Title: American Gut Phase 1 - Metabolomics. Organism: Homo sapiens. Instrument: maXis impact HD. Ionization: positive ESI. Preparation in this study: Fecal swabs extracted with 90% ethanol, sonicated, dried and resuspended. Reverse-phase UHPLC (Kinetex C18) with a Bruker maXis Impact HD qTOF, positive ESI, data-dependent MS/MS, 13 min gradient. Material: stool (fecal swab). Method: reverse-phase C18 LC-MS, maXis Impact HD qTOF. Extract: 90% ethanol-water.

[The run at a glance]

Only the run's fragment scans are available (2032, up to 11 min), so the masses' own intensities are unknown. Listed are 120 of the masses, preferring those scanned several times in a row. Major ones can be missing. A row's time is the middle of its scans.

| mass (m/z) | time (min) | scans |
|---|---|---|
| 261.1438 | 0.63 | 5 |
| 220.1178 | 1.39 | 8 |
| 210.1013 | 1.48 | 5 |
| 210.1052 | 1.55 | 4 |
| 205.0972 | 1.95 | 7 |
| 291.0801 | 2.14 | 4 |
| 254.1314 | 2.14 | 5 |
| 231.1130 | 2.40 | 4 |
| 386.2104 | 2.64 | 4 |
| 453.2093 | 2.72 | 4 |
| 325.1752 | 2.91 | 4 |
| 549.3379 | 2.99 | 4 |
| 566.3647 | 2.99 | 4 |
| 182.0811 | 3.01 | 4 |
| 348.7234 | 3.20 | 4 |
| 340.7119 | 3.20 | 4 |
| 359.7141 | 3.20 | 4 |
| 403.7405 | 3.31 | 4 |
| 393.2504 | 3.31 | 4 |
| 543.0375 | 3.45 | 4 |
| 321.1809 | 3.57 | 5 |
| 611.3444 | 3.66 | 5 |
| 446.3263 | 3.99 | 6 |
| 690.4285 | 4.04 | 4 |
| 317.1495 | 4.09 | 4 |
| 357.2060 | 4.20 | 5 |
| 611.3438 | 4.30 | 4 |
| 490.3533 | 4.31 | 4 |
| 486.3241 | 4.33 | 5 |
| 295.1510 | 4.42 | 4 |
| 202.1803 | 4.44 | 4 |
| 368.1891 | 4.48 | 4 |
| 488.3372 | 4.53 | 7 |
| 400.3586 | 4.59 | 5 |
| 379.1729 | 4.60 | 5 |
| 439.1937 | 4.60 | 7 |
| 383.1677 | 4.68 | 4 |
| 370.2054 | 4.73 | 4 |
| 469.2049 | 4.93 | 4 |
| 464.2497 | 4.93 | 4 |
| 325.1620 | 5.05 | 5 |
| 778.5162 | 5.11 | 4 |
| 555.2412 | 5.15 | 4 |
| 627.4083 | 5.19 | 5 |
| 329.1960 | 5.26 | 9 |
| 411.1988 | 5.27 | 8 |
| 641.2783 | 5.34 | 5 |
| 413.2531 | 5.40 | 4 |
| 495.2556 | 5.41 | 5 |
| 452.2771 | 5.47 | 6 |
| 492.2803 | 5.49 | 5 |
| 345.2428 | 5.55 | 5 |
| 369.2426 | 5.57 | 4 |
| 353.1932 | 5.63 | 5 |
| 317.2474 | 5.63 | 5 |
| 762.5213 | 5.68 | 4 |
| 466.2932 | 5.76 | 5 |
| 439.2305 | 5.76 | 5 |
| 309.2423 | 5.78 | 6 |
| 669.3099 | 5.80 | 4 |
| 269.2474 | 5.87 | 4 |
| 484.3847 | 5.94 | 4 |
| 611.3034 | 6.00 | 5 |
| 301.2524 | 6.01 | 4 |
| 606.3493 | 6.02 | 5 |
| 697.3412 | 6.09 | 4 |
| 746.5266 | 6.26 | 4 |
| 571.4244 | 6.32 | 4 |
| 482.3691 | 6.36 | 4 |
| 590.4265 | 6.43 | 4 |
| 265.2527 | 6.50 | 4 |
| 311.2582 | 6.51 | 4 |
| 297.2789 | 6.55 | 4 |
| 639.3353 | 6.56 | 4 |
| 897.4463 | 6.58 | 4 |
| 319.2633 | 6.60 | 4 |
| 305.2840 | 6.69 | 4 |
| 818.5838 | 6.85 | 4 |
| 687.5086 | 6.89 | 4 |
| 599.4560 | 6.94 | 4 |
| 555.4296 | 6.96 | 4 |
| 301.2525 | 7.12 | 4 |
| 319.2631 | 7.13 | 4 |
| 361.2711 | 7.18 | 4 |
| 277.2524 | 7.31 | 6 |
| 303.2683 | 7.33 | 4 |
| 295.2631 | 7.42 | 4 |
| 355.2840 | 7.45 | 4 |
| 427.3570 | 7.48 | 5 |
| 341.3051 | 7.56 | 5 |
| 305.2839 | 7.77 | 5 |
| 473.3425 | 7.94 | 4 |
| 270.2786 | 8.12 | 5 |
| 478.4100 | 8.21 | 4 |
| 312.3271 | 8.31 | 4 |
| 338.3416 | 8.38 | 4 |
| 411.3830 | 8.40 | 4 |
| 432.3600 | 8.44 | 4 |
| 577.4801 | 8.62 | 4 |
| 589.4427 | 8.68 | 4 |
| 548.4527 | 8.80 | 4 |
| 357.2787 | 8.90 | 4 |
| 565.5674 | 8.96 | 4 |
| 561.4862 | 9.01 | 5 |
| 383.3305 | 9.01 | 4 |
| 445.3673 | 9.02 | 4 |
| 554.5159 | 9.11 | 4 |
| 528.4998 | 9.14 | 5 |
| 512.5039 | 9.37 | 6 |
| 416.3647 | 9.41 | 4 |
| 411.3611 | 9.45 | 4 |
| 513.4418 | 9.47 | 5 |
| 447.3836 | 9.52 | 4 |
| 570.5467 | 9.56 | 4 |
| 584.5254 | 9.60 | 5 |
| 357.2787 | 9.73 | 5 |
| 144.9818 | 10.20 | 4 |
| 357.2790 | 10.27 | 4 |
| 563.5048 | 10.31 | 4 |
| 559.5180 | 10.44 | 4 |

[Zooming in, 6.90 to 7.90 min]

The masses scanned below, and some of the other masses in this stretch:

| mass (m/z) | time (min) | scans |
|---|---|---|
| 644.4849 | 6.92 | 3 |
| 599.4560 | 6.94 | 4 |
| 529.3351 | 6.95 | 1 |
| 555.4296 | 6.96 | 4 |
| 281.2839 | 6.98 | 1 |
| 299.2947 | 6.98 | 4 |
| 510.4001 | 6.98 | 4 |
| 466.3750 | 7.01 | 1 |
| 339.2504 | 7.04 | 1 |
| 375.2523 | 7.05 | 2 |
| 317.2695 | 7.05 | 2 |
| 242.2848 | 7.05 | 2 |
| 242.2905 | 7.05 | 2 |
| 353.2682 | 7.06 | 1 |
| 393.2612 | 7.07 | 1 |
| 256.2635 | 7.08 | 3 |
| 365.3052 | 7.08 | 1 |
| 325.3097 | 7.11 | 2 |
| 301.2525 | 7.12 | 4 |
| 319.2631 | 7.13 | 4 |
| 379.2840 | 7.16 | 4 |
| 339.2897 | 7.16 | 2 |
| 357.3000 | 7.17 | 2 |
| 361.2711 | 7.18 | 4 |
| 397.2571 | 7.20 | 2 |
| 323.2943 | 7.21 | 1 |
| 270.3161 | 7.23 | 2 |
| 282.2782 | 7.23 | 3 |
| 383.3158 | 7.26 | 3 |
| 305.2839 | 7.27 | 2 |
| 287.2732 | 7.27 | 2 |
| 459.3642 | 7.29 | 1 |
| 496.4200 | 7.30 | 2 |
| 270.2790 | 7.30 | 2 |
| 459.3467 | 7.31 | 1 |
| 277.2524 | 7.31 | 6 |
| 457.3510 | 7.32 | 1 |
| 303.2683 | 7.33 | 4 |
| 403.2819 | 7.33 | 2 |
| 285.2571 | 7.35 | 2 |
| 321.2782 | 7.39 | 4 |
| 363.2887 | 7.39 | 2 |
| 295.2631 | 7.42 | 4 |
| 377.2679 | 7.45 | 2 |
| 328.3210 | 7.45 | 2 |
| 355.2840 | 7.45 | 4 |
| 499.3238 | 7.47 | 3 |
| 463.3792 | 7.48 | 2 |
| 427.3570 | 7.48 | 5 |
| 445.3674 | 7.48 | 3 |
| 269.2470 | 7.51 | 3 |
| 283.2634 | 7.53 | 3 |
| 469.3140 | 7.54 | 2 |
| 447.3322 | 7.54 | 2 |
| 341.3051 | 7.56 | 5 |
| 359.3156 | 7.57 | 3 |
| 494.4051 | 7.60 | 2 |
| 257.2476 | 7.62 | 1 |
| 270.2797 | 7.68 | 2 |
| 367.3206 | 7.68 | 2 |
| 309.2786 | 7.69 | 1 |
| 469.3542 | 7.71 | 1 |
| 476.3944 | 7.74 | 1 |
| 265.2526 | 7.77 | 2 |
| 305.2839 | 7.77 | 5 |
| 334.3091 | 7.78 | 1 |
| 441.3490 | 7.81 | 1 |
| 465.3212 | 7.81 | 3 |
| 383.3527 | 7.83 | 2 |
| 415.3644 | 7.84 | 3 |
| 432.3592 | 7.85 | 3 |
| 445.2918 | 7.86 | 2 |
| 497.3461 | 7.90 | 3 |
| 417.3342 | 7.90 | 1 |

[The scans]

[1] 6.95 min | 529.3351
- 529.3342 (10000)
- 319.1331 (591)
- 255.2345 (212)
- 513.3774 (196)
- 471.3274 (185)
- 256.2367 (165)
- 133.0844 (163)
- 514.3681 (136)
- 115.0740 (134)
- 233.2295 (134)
Composition C26H50NaO9+; not identified further. A better scan would help confirm this.

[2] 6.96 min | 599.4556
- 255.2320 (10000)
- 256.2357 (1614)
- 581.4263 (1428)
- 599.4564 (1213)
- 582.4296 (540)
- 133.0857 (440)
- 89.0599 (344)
Ion formula probably C31H65O10+. The selected precursor is its M+2 isotope peak.

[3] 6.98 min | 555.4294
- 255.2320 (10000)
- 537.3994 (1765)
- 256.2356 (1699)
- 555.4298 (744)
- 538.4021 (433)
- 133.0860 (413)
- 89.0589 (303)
Ion formula probably C29H61O9+. The selected precursor is its M+2 isotope peak.

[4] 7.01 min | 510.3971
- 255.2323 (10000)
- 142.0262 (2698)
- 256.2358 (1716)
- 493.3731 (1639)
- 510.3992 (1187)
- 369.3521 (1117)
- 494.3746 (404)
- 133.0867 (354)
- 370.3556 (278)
[M+NH4]+ of C26H52O8; a weak lead is CCCCCCCCCCCCCC(=O)OCCOCCOCCOCCOCCOCCO or something close to it.
Peak formulas, by exact mass:
  510.3992 = precursor
  493.3731 = C26H53O8+ loss of NH3
  255.2323 = C16H31O2+
  142.0262 = C6H6O4+•

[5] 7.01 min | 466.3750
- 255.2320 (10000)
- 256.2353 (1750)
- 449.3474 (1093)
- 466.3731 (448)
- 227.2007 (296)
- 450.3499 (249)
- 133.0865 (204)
[M+NH4]+ of C24H48O7; a weak lead is CCCCCCCCCCCCCC(=O)OCCOCCOCCOCCOCCO or something close to it.
Peak formulas, by exact mass:
  466.3731 = precursor
  449.3474 = C24H49O7+ loss of NH3
  255.2320 = C16H31O2+

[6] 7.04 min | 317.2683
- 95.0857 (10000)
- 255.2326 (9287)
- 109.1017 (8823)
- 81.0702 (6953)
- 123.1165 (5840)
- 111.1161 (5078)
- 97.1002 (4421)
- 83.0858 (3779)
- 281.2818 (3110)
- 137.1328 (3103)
[M+H]+ of C18H36O4; a weak lead is 2-(2-hydroxyethoxy)ethyl tetradecanoate, CCCCCCCCCCCCCC(=O)OCCOCCO or something close to it.
Peak formulas, by exact mass:
  255.2326 = C16H31O2+ loss of C2H6O2
  137.1328 = C10H17+
  123.1165 = C9H15+
  111.1161 = C8H15+
  109.1017 = C8H13+
  97.1002 = C7H13+
  95.0857 = C7H11+
  83.0858 = C6H11+
  81.0702 = C6H9+

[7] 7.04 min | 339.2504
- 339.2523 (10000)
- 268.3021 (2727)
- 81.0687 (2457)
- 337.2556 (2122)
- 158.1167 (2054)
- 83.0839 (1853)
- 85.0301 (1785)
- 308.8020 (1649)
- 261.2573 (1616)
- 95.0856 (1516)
Comes out with scan 6, and together they fit one molecule, C18H36O4, as [M+H]+ there and [M+Na]+ here. So this ion is probably C18H36NaO4+.

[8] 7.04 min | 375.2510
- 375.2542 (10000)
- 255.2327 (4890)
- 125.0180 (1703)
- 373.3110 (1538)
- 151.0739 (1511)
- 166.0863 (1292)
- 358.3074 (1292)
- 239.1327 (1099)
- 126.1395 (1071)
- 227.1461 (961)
No formula scored well. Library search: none.

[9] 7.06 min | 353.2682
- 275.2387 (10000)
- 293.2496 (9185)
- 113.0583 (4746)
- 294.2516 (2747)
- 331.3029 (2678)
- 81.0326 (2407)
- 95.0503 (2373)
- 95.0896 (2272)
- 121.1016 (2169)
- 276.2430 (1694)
Ion formula probably C21H37O4+.

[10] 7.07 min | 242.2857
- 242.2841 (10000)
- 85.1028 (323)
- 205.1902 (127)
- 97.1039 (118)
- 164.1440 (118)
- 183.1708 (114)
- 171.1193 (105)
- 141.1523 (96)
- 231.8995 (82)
Composition C16H36N+; not identified further. A better scan would help confirm this.

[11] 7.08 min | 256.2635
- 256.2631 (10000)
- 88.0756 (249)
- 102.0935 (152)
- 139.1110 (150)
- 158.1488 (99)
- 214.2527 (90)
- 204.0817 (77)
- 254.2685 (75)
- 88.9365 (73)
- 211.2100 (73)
C16H34NO+; most likely C16H33NO as [M+H]+. No structure assigned.

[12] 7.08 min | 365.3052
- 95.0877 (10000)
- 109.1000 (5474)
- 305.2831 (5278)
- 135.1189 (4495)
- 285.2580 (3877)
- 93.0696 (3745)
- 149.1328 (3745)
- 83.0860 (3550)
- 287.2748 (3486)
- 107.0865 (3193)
Ion formula probably C23H41O3+. A better scan would help confirm this.

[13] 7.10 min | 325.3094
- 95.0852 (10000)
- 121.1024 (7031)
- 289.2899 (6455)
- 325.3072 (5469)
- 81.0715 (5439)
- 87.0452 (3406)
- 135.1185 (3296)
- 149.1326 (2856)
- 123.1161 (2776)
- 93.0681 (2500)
Fragments with one fitting formula: 123.1161 C9H15+, 95.0852 C7H11+. No formula scored well. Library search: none.

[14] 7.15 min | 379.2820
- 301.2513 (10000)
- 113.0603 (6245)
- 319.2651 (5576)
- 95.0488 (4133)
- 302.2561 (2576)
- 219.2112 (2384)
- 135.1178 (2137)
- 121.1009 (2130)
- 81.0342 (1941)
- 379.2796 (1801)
[M+H]+ of C23H38O4; a weak lead is Persenone A, CCCCCC=CCC=CCCCCCC=CC(=O)CC(O)COC(C)=O or something close to it.
Peak formulas, by exact mass:
  379.2796 = precursor
  301.2513 = C21H33O+ loss of C2H6O3
  219.2112 = C16H27+ loss of C7H12O4
  121.1009 = C9H13+
  113.0603 = C6H9O2+
  95.0488 = C6H7O+
  81.0342 = C5H5O+

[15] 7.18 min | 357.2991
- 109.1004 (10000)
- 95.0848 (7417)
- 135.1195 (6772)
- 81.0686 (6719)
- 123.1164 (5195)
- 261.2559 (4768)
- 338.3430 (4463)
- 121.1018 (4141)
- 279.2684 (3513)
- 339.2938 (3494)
Composition C21H41O4+; not identified further. A better scan would help confirm this.
Peak formulas, by exact mass:
  279.2684 = C19H35O+ loss of C2H6O3
  261.2559 = C19H33+
  123.1164 = C9H15+
  121.1018 = C9H13+
  109.1004 = C8H13+
  95.0848 = C7H11+

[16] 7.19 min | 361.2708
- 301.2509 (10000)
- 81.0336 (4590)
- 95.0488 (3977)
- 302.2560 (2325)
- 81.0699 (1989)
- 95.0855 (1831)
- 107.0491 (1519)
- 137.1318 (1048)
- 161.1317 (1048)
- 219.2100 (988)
Appears at about the same time as scan 14, and the two masses fit one molecule, C23H38O4, as [M+H]+ there and [M+H-H2O]+ here. From this scan alone: Ion formula probably C21H38NaO3+. Another ion of the same compound would help confirm this.
Peak formulas, by exact mass:
  301.2509 = C19H34NaO+ loss of C2H4O2
  219.2100 = C16H27+ loss of C5H11NaO3
  161.1317 = C12H17+
  137.1318 = C10H17+
  107.0491 = C7H7O+
  95.0855 = C7H11+
  95.0488 = C6H7O+
  81.0699 = C6H9+
  81.0336 = C5H5O+

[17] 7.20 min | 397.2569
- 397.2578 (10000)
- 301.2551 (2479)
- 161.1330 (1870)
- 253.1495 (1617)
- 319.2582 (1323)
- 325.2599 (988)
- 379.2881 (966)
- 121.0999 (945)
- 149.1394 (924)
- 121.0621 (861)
Ion formula probably C20H38NaO6+. Another ion of the same compound would help confirm this.

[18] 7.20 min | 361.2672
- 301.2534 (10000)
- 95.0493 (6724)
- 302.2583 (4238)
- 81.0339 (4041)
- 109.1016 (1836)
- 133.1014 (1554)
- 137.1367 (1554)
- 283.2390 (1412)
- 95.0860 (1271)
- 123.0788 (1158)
Appears at about the same time as scan 14, and together they fit one molecule, C23H38O4, as [M+H]+ there and [M+H-H2O]+ here. From this scan alone: Fragments with one fitting formula: 133.1014 C10H13+, 109.1016 C8H13+, 95.0860 C7H11+, 95.0493 C6H7O+, 81.0339 C5H5O+. No formula scored well. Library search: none.

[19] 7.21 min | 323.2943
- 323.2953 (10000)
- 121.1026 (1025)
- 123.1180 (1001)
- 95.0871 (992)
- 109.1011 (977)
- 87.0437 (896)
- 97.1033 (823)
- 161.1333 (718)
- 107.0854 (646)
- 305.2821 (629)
Composition C21H39O2+; not identified further.

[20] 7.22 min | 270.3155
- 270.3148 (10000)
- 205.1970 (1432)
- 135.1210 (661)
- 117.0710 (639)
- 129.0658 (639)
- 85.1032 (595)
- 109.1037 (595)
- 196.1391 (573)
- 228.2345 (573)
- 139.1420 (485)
Ion formula probably C18H40N+.

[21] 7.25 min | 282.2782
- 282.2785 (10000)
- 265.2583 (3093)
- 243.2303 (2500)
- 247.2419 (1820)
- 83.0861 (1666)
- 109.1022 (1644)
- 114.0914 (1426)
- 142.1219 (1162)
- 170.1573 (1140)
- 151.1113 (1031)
Composition C18H36NO+; not identified further.

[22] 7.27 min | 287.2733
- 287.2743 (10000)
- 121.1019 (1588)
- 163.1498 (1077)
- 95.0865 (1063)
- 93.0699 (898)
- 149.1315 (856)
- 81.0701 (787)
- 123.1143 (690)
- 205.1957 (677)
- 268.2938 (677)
Composition C21H35+; not identified further.

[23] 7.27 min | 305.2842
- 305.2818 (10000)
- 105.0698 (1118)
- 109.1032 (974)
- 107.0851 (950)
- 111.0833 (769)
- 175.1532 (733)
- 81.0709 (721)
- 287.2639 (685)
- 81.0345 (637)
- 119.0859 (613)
Composition C21H37O+; not identified further.

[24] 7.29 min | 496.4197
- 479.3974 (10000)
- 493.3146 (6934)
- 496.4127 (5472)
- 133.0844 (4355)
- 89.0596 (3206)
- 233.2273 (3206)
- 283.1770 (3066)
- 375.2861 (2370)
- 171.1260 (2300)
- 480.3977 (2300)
Ion formula probably C26H58NO7+.

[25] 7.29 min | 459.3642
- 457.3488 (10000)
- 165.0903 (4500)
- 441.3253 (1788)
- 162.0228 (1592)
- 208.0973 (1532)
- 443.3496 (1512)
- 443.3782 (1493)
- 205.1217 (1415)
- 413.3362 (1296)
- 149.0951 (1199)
No formula scored well. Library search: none.

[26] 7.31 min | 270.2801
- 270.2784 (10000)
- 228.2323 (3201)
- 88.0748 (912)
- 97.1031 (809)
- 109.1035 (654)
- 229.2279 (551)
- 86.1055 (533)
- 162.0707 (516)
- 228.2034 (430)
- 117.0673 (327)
Ion formula probably C17H36NO+.
Structure candidates for C17H35NO [M+H]+, most likely first:
  N-(propan-2-yl)tetradecanamide, CCCCCCCCCCCCCC(=O)NC(C)C (20%)
  Capsi-amide, CC(=O)NCCCCCCCCCCCCC(C)C (3%)
  12-methyl-N-propan-2-yltridecanamide, CC(C)CCCCCCCCCCC(=O)NC(C)C (3%)
  other (74%)
Peak formulas, by exact mass:
  270.2784 = precursor
  228.2323 = C14H30NO+ loss of C3H6
  88.0748 = C4H10NO+ loss of C13H26

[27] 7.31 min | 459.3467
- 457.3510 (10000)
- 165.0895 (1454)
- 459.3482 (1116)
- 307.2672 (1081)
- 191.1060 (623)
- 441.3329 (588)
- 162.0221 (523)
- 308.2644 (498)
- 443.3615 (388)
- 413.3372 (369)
Ion formula probably C29H47O4+. A better scan would help confirm this. Some main peaks are unassigned, so the spectrum may be mixed.

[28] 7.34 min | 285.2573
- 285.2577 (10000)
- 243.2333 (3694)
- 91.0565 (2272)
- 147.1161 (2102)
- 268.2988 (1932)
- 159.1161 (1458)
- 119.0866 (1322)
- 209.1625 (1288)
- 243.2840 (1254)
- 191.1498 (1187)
Ion formula probably C21H33+. Another ion of the same compound would help confirm this.

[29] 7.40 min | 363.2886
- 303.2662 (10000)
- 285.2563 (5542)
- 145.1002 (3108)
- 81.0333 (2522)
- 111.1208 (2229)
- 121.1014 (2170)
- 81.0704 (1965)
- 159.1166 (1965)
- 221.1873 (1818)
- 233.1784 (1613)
Ion formula probably C21H40NaO3+. Another ion of the same compound would help confirm this.
Peak formulas, by exact mass:
  303.2662 = C19H36NaO+ loss of C2H4O2
  221.1873 = C13H26NaO+ loss of C8H14O2
  159.1166 = C12H15+
  145.1002 = C11H13+
  121.1014 = C9H13+
  81.0704 = C6H9+
  81.0333 = C5H5O+

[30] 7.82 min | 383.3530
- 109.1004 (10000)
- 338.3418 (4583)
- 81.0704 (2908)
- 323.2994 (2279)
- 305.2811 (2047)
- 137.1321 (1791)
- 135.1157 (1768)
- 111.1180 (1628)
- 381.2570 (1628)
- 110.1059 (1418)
Ion formula probably C24H47O3+.

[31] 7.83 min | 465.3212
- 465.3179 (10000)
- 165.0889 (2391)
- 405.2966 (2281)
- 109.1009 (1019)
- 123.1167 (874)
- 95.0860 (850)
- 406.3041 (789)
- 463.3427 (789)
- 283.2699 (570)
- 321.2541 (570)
Ion formula probably C25H46NaO6+. A better scan would help confirm this.

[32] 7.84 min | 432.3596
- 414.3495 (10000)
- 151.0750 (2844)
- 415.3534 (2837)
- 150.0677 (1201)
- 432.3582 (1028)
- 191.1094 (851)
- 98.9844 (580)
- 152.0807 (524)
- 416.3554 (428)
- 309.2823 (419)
Ion formula probably C26H46N3O2+. A better scan would help confirm this.
Peak formulas, by exact mass:
  432.3582 = precursor
  414.3495 = C26H44N3O+ loss of H2O
  151.0750 = C9H11O2+
  150.0677 = C9H10O2+•

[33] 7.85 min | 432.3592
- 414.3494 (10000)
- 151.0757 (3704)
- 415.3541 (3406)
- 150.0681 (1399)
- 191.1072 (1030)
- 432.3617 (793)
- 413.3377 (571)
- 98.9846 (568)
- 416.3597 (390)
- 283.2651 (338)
Ion formula probably C26H46N3O2+. A better scan would help confirm this.
Peak formulas, by exact mass:
  432.3617 = precursor
  414.3494 = C26H44N3O+ loss of H2O
  191.1072 = C12H15O2+
  151.0757 = C9H11O2+
  150.0681 = C9H10O2+•

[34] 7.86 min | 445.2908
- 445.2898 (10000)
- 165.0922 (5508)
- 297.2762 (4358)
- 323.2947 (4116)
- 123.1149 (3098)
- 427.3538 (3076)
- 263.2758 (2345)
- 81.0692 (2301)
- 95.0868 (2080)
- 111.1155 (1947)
Fragments with one fitting formula: 81.0692 C6H9+. No formula scored well. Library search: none.

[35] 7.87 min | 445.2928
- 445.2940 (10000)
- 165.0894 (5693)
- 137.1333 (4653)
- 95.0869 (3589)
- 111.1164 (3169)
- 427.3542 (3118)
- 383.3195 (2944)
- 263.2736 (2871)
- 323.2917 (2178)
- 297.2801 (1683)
Ion formula probably C27H41O5+. The call may need more than this one scan.

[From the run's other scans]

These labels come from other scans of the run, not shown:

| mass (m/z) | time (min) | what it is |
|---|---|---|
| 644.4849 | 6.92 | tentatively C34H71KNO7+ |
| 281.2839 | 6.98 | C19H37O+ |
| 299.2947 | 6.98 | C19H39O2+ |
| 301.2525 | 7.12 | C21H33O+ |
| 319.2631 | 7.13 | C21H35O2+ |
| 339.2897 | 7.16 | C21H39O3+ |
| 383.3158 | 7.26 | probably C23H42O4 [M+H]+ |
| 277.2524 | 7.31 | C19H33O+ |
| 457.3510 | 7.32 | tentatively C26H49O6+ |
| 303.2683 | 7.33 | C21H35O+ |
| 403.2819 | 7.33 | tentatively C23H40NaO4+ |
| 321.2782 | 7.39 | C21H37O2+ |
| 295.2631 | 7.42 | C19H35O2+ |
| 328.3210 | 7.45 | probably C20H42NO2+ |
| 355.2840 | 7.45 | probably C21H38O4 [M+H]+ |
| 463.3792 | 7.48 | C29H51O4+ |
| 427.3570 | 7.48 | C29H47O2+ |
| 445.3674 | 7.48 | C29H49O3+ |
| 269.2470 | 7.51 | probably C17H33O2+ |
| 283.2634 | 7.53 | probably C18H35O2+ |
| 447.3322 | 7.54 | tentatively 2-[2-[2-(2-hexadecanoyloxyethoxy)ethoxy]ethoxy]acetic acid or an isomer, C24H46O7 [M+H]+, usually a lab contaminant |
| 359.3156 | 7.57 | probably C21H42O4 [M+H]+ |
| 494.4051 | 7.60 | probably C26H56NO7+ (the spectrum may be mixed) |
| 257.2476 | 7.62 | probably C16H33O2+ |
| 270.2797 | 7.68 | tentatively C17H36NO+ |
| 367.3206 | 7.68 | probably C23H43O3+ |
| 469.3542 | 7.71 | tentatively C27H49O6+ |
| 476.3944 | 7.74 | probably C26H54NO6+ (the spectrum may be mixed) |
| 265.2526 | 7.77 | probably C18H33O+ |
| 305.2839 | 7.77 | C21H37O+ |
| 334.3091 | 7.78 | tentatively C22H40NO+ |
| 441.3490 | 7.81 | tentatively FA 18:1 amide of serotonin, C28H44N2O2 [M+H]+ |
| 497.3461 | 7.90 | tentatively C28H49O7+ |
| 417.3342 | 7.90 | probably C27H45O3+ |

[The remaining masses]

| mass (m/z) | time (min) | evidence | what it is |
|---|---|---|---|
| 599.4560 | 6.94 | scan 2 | perhaps an isotope peak of C31H65O10+ |
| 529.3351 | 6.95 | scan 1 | probably C26H50NaO9+ |
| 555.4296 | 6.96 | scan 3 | perhaps an isotope peak of C29H61O9+ |
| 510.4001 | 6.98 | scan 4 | tentatively CCCCCCCCCCCCCC(=O)OCCOCCOCCOCCOCCOCCO or an isomer, C26H52O8 [M+NH4]+, usually a lab contaminant |
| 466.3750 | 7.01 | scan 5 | tentatively CCCCCCCCCCCCCC(=O)OCCOCCOCCOCCOCCO or an isomer, C24H48O7 [M+NH4]+, usually a lab contaminant |
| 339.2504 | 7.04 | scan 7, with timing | probably [M+Na]+ of the molecule that gives 317.2695 (tentatively 2-(2-hydroxyethoxy)ethyl tetradecanoate or an isomer), usually a lab contaminant |
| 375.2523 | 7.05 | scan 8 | not assigned |
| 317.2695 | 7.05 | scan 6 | tentatively 2-(2-hydroxyethoxy)ethyl tetradecanoate or an isomer, C18H36O4 [M+H]+, usually a lab contaminant |
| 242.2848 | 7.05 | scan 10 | probably C16H36N+ |
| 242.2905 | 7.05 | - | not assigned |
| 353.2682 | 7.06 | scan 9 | tentatively C21H37O4+ |
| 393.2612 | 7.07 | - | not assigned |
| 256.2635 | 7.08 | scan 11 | probably C16H33NO [M+H]+ |
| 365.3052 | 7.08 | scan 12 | tentatively C23H41O3+ |
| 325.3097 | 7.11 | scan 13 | not assigned |
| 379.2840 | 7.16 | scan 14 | tentatively Persenone A or an isomer, C23H38O4 [M+H]+ |
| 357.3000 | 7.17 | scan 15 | probably C21H41O4+ |
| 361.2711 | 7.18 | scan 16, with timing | tentatively C21H38NaO3+, though it may just be [M+H-H2O]+ of the molecule that gives 379.2840 (tentatively Persenone A or an isomer) |
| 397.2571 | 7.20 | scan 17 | tentatively C20H38NaO6+ |
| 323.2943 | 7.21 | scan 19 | probably C21H39O2+ |
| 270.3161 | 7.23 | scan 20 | tentatively C18H40N+ |
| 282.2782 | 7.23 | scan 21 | probably C18H36NO+ |
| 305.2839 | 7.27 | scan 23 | probably C21H37O+ |
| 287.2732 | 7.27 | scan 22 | probably C21H35+ |
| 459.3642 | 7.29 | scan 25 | not assigned |
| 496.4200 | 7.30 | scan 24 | tentatively C26H58NO7+ |
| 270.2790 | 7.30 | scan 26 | tentatively C17H36NO+ |
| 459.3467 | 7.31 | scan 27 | tentatively C29H47O4+ (the spectrum may be mixed) |
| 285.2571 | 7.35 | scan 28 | tentatively C21H33+ |
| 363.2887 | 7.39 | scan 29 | tentatively C21H40NaO3+ |
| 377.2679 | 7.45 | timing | probably [M+Na]+ of the molecule that gives 355.2840 (C21H38O4) |
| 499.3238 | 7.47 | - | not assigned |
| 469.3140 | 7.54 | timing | probably [M+Na]+ of the molecule that gives 447.3322 (C24H46O7), usually a lab contaminant |
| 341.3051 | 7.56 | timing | probably [M+H-H2O]+ of the molecule that gives 359.3156 (C21H42O4) |
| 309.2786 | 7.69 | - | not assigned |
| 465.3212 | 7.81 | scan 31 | tentatively C25H46NaO6+ |
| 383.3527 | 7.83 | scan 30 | tentatively C24H47O3+ |
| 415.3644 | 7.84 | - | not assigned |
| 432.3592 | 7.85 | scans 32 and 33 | tentatively C26H46N3O2+ |
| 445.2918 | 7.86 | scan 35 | tentatively C27H41O5+ |

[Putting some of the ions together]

- At 7.05 min, 2 masses probably come from one molecule, tentatively 2-(2-hydroxyethoxy)ethyl tetradecanoate or an isomer (C18H36O4), usually a lab contaminant: 317.2695 [M+H]+ and 339.2504 [M+Na]+.
- At 7.45 min, 2 masses probably come from one molecule, C21H38O4: 355.2840 [M+H]+ and 377.2679 [M+Na]+.
- At 7.54 min, 2 masses probably come from one molecule, tentatively 2-[2-[2-(2-hexadecanoyloxyethoxy)ethoxy]ethoxy]acetic acid or an isomer (C24H46O7), usually a lab contaminant: 447.3322 [M+H]+ and 469.3140 [M+Na]+.
- At 7.57 min, 2 masses probably come from one molecule, C21H42O4: 359.3156 [M+H]+ and 341.3051 [M+H-H2O]+.